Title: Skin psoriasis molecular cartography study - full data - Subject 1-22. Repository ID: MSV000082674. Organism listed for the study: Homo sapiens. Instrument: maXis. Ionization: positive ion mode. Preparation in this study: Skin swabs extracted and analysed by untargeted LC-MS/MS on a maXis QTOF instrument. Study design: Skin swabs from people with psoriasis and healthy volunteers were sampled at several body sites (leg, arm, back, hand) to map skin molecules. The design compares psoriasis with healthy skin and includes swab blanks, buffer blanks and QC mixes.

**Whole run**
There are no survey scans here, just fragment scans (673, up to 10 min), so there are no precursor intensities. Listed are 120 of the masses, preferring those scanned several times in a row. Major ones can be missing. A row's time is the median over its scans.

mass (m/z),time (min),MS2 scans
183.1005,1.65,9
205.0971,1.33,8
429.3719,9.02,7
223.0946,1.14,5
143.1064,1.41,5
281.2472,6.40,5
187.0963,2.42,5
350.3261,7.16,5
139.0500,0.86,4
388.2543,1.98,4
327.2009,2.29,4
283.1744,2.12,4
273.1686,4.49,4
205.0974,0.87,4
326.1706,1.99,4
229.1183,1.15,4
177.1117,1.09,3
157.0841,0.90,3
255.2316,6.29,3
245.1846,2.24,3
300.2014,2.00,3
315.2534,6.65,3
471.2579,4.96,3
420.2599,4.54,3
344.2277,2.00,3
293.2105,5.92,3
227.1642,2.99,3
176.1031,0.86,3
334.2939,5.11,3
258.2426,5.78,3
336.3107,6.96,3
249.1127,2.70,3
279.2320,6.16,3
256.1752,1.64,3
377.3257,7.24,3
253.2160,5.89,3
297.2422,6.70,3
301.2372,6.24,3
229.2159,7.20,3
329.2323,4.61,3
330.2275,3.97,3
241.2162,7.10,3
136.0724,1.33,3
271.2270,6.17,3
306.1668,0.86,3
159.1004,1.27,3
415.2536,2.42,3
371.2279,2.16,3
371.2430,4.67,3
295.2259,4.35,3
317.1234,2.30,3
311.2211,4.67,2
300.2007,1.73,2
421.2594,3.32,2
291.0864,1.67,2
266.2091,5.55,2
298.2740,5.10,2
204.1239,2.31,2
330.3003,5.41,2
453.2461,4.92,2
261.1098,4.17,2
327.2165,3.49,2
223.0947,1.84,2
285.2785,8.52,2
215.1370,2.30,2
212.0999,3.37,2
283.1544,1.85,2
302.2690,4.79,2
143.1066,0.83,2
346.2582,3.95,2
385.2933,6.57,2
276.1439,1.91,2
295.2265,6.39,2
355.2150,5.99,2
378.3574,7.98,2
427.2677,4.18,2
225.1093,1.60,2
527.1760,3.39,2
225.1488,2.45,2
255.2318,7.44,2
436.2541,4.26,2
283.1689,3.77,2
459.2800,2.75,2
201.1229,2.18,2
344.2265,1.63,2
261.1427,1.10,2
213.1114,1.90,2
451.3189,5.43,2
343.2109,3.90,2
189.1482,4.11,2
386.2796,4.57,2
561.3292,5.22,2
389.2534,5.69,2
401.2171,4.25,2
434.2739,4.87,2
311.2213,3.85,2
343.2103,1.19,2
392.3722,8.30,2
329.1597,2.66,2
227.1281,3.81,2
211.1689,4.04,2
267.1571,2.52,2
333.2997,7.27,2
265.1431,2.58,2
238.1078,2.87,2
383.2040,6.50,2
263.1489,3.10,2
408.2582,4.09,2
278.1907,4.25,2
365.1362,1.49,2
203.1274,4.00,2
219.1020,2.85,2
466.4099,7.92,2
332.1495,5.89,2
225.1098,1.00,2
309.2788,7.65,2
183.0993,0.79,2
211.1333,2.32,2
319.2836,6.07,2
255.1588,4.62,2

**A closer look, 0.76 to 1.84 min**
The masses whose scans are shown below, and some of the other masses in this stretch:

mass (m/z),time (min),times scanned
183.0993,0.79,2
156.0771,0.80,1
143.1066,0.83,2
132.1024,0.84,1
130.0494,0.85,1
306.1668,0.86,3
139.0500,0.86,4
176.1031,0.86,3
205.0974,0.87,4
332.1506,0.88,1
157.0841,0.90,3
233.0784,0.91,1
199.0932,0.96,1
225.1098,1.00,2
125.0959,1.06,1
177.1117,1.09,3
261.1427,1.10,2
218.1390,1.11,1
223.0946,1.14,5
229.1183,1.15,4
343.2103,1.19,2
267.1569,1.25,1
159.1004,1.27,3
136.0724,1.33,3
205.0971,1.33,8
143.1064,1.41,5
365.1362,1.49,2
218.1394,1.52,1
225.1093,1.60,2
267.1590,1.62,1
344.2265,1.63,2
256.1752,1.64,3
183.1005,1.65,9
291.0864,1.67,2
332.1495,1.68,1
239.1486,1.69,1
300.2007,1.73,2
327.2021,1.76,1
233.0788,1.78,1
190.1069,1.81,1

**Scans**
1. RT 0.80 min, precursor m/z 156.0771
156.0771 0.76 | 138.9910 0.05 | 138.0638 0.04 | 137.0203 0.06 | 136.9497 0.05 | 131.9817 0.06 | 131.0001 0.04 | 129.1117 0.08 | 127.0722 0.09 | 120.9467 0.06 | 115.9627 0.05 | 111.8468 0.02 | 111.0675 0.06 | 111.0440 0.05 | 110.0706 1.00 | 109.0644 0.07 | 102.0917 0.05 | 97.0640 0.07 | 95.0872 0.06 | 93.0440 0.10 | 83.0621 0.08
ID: C6H10N3O2+; most likely C6H9N3O2 as [M+H]+. No structure assigned. (p = 0.88). Likely class: Carboxylic acids and derivatives.
Peak assignments:
  93.0440: C5H5N2+ (CH5NO2 lost)
  110.0706: C5H8N3+ (CH2O2 lost)
  156.0771: precursor
Chance of each structure for C6H9N3O2 [M+H]+:
  histidine, NC(Cc1c[nH]cn1)C(=O)O: 0.39
  Cc1ncc(N)n1CC(=O)O (in silico): 0.04
  something else: 0.57

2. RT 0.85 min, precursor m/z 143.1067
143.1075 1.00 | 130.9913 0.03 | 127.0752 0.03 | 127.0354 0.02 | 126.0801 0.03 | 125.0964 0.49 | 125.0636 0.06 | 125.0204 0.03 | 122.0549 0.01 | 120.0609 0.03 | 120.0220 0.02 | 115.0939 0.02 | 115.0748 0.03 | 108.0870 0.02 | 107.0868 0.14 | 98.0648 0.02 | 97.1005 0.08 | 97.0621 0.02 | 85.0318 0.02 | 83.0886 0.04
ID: C8H15O2+; most likely C8H14O2 as [M+H]+. No structure assigned. A better scan would help confirm this. (p = 0.91).
Peak assignments:
  97.1005: C7H13+ (CH2O2 lost)
  115.0748: C6H11O2+ (C2H4 lost)
  125.0964: C8H13O+ (H2O lost)
  127.0752: C7H11O2+ (CH4 lost)
  143.1075: precursor
Chance of each structure for C8H14O2 [M+H]+:
  gamma-Octanolactone, CCCCC1CCC(=O)O1: 0.19
  CCCC1CCCC(=O)O1: 0.07
  something else: 0.74

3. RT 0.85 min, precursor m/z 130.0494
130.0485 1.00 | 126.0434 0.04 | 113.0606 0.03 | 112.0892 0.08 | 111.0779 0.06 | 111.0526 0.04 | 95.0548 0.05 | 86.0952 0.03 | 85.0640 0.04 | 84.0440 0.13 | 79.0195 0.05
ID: C5H8NO3+; most likely C5H7NO3 as [M+H]+. No structure assigned.

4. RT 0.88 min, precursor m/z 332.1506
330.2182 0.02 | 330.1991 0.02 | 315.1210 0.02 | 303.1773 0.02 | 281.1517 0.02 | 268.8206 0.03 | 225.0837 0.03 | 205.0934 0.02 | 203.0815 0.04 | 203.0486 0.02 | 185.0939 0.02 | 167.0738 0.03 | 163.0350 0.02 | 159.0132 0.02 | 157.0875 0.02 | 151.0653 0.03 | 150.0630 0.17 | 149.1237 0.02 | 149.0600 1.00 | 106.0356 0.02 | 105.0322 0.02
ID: [M+NH4]+ of C18H18O5, probably Diethylene glycol dibenzoate, O=C(OCCOCCOC(=O)c1ccccc1)c1ccccc1. A better scan would help confirm this. (p = 0.73).
Peak assignments:
  149.0600: C9H9O2+ (piece *CCOC(=O)c1ccccc1)
Chance of each structure for C18H18O5 [M+NH4]+:
  Diethylene glycol dibenzoate, O=C(OCCOCCOC(=O)c1ccccc1)c1ccccc1: 0.73
  something else: 0.27

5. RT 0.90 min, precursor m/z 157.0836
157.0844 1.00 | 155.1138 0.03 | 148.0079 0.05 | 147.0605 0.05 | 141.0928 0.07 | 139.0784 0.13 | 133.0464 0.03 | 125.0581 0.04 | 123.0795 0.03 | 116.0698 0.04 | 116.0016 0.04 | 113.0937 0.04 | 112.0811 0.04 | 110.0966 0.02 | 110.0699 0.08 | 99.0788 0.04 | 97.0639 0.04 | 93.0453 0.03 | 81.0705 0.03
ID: Tentative composition C6H14NaO3+. A better scan would help confirm this.

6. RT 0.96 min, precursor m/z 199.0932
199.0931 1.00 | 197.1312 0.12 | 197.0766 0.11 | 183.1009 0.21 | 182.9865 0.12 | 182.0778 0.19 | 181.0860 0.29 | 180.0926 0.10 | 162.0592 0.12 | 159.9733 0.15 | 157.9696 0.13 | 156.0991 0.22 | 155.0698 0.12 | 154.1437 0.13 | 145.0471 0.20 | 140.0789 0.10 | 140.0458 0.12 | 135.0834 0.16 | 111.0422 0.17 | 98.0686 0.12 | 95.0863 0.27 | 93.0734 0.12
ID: Tentative composition C8H16NaO4+. This ion alone may not settle the call.

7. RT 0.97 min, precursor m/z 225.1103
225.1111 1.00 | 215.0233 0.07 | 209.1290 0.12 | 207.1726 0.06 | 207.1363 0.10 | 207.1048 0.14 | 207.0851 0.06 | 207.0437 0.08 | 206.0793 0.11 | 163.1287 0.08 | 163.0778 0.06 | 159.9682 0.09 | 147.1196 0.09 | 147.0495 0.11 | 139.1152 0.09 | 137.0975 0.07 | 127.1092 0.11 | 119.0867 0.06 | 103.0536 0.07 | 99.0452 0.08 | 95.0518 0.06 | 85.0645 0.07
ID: Tentative composition C12H17O4+. A better scan would help confirm this.

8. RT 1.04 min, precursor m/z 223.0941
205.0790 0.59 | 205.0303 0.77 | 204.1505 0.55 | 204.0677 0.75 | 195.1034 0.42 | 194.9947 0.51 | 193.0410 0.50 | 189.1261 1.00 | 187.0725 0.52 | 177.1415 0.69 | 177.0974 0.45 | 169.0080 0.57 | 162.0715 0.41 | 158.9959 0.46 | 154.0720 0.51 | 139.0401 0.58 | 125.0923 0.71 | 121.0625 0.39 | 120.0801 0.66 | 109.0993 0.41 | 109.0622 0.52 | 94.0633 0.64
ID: Losses from the precursor: 2 H2O to 187.0725. No formula scored well. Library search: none.

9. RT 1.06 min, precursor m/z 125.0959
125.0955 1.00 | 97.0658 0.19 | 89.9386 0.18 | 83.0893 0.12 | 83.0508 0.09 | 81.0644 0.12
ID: C8H13O+; most likely C8H12O as [M+H]+. No structure assigned.

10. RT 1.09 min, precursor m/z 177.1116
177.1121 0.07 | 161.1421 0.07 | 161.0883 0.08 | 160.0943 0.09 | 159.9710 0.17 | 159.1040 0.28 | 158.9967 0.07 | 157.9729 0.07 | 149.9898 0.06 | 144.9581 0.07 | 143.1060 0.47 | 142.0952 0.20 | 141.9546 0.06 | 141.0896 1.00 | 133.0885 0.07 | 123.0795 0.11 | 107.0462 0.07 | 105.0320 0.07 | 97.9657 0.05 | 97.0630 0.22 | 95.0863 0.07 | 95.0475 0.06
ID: Composition C8H17O4+; not identified further. A better scan would help confirm this.

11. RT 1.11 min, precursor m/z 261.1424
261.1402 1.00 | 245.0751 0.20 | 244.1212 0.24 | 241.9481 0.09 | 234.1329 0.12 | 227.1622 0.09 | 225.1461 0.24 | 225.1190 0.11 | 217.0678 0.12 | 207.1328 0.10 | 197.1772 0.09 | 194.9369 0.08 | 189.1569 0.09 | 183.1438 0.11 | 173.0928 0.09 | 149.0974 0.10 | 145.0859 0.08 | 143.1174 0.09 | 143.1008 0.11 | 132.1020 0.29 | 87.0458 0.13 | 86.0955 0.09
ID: Losses from the precursor: HCN to 234.1329. By mass alone: 86.0955 C5H12N+. Commonly read as 86.0955 (leucine or isoleucine immonium), though other structures fit. No formula scored well. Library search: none.

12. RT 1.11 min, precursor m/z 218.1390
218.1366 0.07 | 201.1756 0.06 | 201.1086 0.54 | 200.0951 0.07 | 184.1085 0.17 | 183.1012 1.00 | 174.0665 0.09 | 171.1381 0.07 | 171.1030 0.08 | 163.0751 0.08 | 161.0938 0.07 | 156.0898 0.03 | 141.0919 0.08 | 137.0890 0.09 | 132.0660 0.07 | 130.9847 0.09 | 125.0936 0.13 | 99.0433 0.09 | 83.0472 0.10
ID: C10H20NO4+; most likely C10H16O4 as [M+NH4]+. No structure assigned. A better scan would help confirm this. (p = 0.91).
Peak assignments:
  99.0433: C5H7O2+
  141.0919: C8H13O2+ (C2H7NO2 lost)
  183.1012: C10H15O3+ (H2O + NH3 lost)
  218.1366: precursor
Chance of each structure for C10H16O4 [M+NH4]+:
  6,9-dioxo-decanoic acid, CC(=O)CCC(=O)CCCCC(=O)O: 0.29
  2-[1-(carboxymethyl)cyclohexyl]acetic acid, O=C(O)CC1(CC(=O)O)CCCCC1: 0.04
  something else: 0.67

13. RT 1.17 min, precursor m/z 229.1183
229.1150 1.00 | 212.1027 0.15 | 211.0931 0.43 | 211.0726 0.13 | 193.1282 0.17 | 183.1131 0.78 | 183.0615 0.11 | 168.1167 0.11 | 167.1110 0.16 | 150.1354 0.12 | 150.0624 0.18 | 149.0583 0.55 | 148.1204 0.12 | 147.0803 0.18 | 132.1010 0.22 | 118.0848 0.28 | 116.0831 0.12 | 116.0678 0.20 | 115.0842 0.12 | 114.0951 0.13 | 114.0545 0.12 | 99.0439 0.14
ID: Losses from the precursor: CH2O2 to 183.1131. By mass alone: 114.0545 C5H8NO2+. No formula scored well. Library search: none.

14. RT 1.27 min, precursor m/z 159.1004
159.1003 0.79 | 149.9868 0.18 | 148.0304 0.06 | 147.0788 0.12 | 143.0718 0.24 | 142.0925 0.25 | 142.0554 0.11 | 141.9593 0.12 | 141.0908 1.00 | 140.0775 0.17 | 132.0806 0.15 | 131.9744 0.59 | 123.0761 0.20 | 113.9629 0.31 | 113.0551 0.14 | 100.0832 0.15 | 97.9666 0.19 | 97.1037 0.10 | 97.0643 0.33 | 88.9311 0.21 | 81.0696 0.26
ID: Composition C8H15O3+; not identified further. A better scan would help confirm this.

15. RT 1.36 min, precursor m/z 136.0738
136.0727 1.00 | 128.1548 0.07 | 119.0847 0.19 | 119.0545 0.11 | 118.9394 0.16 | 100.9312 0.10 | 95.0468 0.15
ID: Tentative composition C6H11NNaO+. A better scan would help confirm this.

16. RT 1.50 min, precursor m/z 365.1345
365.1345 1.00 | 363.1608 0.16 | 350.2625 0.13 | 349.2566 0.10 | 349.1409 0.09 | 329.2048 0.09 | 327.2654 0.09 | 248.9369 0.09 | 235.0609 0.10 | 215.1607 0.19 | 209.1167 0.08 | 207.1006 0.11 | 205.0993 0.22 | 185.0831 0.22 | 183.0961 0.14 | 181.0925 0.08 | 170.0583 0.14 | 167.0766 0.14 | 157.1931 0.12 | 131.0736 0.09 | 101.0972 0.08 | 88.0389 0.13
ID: Composition C20H22NaO5+; not identified further. This ion alone may not settle the call.

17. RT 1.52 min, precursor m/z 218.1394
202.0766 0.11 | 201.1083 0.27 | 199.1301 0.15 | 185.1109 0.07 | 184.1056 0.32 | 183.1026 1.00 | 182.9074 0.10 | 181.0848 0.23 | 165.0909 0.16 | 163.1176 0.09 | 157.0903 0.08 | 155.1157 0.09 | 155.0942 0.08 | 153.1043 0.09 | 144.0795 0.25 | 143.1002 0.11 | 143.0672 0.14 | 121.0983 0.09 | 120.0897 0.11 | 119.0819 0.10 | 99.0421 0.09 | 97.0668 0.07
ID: Composition C10H20NO4+; not identified further. Some main peaks are unassigned, so the spectrum may be mixed.

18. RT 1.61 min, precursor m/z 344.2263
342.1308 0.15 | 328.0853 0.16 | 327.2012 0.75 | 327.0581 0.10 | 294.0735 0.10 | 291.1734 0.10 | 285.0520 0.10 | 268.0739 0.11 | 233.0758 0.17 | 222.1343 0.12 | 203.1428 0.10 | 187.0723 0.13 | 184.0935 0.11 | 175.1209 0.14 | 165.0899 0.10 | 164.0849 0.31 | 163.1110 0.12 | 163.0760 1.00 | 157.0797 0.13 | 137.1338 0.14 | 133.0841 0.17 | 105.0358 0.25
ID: Tentative composition C14H34NO8+. A better scan would help confirm this.

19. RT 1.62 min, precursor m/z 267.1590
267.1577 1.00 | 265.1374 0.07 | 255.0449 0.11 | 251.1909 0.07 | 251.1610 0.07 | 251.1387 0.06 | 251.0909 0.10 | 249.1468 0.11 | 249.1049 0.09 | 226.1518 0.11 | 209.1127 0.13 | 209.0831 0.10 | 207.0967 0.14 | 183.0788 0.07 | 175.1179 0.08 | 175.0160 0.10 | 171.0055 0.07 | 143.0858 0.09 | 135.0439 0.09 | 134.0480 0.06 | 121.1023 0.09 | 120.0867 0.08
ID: Tentative composition C15H23O4+.

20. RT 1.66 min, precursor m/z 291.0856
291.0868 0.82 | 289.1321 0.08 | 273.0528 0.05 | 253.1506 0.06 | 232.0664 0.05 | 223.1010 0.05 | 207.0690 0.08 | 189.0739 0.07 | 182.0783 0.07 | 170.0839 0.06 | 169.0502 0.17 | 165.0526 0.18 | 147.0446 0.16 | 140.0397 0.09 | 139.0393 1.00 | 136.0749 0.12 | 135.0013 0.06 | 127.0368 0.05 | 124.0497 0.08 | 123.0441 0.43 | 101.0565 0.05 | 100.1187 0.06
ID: Tentatively epicatechin, Oc1cc(O)c2c(c1)OC(c1ccc(O)c(O)c1)C(O)C2 or a related isomer (C15H14O6, [M+H]+). (p = 0.56). Likely class: Flavonoids.
Peak assignments:
  123.0441: C7H7O2+
  139.0393: C7H7O3+
  147.0446: C9H7O2+
  169.0502: C8H9O4+
  291.0868: precursor
Chance of each structure for C15H14O6 [M+H]+:
  epicatechin, Oc1cc(O)c2c(c1)OC(c1ccc(O)c(O)c1)C(O)C2: 0.35
  3`,4,4`,5,7-Pentahydroxyflavan, Oc1cc(O)c2c(c1)OC(c1ccc(O)c(O)c1)CC2O: 0.04
  something else: 0.61

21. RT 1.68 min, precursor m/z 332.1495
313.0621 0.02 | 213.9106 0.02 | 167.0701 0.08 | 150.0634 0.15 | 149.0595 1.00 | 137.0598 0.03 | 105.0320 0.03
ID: [M+NH4]+ of C18H18O5, probably Diethylene glycol dibenzoate, O=C(OCCOCCOC(=O)c1ccccc1)c1ccccc1. A better scan would help confirm this. (p = 0.73).
Peak assignments:
  149.0595: C9H9O2+ (piece *CCOC(=O)c1ccccc1)
  167.0701: C9H11O3+ (piece *OCCOC(=O)c1ccccc1)
Chance of each structure for C18H18O5 [M+NH4]+:
  Diethylene glycol dibenzoate, O=C(OCCOCCOC(=O)c1ccccc1)c1ccccc1: 0.73
  something else: 0.27

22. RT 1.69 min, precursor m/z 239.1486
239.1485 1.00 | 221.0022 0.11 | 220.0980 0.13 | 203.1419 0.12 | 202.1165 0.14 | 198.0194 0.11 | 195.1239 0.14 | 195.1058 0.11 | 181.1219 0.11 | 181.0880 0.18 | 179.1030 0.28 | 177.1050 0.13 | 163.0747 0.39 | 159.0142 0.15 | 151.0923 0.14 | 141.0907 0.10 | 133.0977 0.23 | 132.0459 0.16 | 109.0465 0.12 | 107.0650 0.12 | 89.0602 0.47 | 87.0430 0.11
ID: Tentative composition C10H23O6+. A better scan would help confirm this. Some main peaks are unassigned, so the spectrum may be mixed.

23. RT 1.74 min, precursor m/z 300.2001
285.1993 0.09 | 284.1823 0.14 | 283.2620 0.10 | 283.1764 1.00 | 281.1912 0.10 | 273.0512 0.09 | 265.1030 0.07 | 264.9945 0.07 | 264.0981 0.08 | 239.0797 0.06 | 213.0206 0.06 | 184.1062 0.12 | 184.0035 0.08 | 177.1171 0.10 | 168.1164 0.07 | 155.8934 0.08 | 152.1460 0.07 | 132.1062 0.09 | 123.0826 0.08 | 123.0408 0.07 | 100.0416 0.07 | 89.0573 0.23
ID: Tentative composition C12H30NO7+. A better scan would help confirm this. (p = 0.53).
Peak assignments:
  283.1764: C12H27O7+ (NH3 lost)
Chance of each structure for C12H26O7 [M+NH4]+:
  Hexaethylene glycol, OCCOCCOCCOCCOCCOCCO: 0.43
  something else: 0.57

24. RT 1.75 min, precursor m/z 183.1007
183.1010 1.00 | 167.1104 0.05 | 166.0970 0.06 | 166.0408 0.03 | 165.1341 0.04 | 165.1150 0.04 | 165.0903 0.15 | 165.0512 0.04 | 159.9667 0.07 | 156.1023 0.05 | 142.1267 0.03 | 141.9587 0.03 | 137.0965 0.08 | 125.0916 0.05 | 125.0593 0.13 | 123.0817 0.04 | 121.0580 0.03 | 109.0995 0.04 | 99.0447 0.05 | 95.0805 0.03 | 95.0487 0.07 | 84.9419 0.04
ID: Composition C10H15O3+; not identified further.

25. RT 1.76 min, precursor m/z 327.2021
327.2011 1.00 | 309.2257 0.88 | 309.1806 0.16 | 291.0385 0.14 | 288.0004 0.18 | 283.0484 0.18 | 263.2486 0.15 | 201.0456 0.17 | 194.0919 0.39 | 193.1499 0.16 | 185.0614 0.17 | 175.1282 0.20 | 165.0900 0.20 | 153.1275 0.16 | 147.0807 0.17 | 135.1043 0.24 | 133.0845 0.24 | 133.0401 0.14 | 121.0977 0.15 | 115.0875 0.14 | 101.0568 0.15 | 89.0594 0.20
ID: Tentative composition C14H31O8+. A better scan would help confirm this. Some main peaks are unassigned, so the spectrum may be mixed.

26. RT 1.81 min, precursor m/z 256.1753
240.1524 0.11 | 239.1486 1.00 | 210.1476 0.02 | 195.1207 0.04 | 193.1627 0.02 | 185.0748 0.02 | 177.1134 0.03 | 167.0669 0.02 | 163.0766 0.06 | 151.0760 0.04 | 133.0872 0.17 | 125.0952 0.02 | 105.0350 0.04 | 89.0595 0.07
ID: Tentative composition C10H26NO6+. This ion alone may not settle the call. (p = 0.82).
Peak assignments:
  89.0595: C4H9O2+
  239.1486: C10H23O6+ (NH3 lost)

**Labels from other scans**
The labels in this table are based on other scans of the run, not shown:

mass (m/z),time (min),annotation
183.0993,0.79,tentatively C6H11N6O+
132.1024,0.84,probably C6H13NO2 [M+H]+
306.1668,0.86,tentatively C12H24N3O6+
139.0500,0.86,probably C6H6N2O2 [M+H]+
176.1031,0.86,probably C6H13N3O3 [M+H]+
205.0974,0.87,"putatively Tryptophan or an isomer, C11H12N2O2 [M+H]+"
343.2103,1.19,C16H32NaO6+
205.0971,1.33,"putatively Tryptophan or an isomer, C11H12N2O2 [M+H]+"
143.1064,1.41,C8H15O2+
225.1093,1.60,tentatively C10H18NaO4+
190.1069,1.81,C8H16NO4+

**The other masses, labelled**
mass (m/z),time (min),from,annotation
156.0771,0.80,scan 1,probably C6H9N3O2 [M+H]+
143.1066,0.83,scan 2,probably C8H14O2 [M+H]+
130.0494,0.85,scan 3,probably C5H7NO3 [M+H]+
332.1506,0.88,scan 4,"likely Diethylene glycol dibenzoate, C18H18O5 [M+NH4]+, usually a lab contaminant"
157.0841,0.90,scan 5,tentatively C6H14NaO3+
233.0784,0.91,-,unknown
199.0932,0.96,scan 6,tentatively C8H16NaO4+
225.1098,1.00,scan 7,tentatively C12H17O4+
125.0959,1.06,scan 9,probably C8H12O [M+H]+
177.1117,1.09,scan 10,probably C8H17O4+
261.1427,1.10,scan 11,unknown
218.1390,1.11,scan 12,probably C10H16O4 [M+NH4]+
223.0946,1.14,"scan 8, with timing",probably [M+Na]+ of the molecule that gives 218.1390 (C10H16O4)
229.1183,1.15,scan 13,unknown
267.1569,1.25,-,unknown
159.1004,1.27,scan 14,probably C8H15O3+
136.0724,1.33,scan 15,tentatively C6H11NNaO+
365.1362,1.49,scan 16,probably C20H22NaO5+
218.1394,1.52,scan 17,probably C10H20NO4+ (the spectrum may be mixed)
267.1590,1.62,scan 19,tentatively C15H23O4+
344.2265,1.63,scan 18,tentatively C14H34NO8+
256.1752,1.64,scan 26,tentatively C10H26NO6+
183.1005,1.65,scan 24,probably C10H15O3+
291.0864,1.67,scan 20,"tentatively epicatechin or an isomer, C15H14O6 [M+H]+"
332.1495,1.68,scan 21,"likely Diethylene glycol dibenzoate, C18H18O5 [M+NH4]+, usually a lab contaminant"
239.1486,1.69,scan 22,tentatively C10H23O6+ (the spectrum may be mixed)
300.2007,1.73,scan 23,tentatively C12H30NO7+
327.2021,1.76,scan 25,tentatively C14H31O8+ (the spectrum may be mixed)
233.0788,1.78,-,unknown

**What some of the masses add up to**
- At 1.11 min, 2 masses probably come from one molecule, C10H16O4: 218.1390 [M+NH4]+ and 223.0946 [M+Na]+.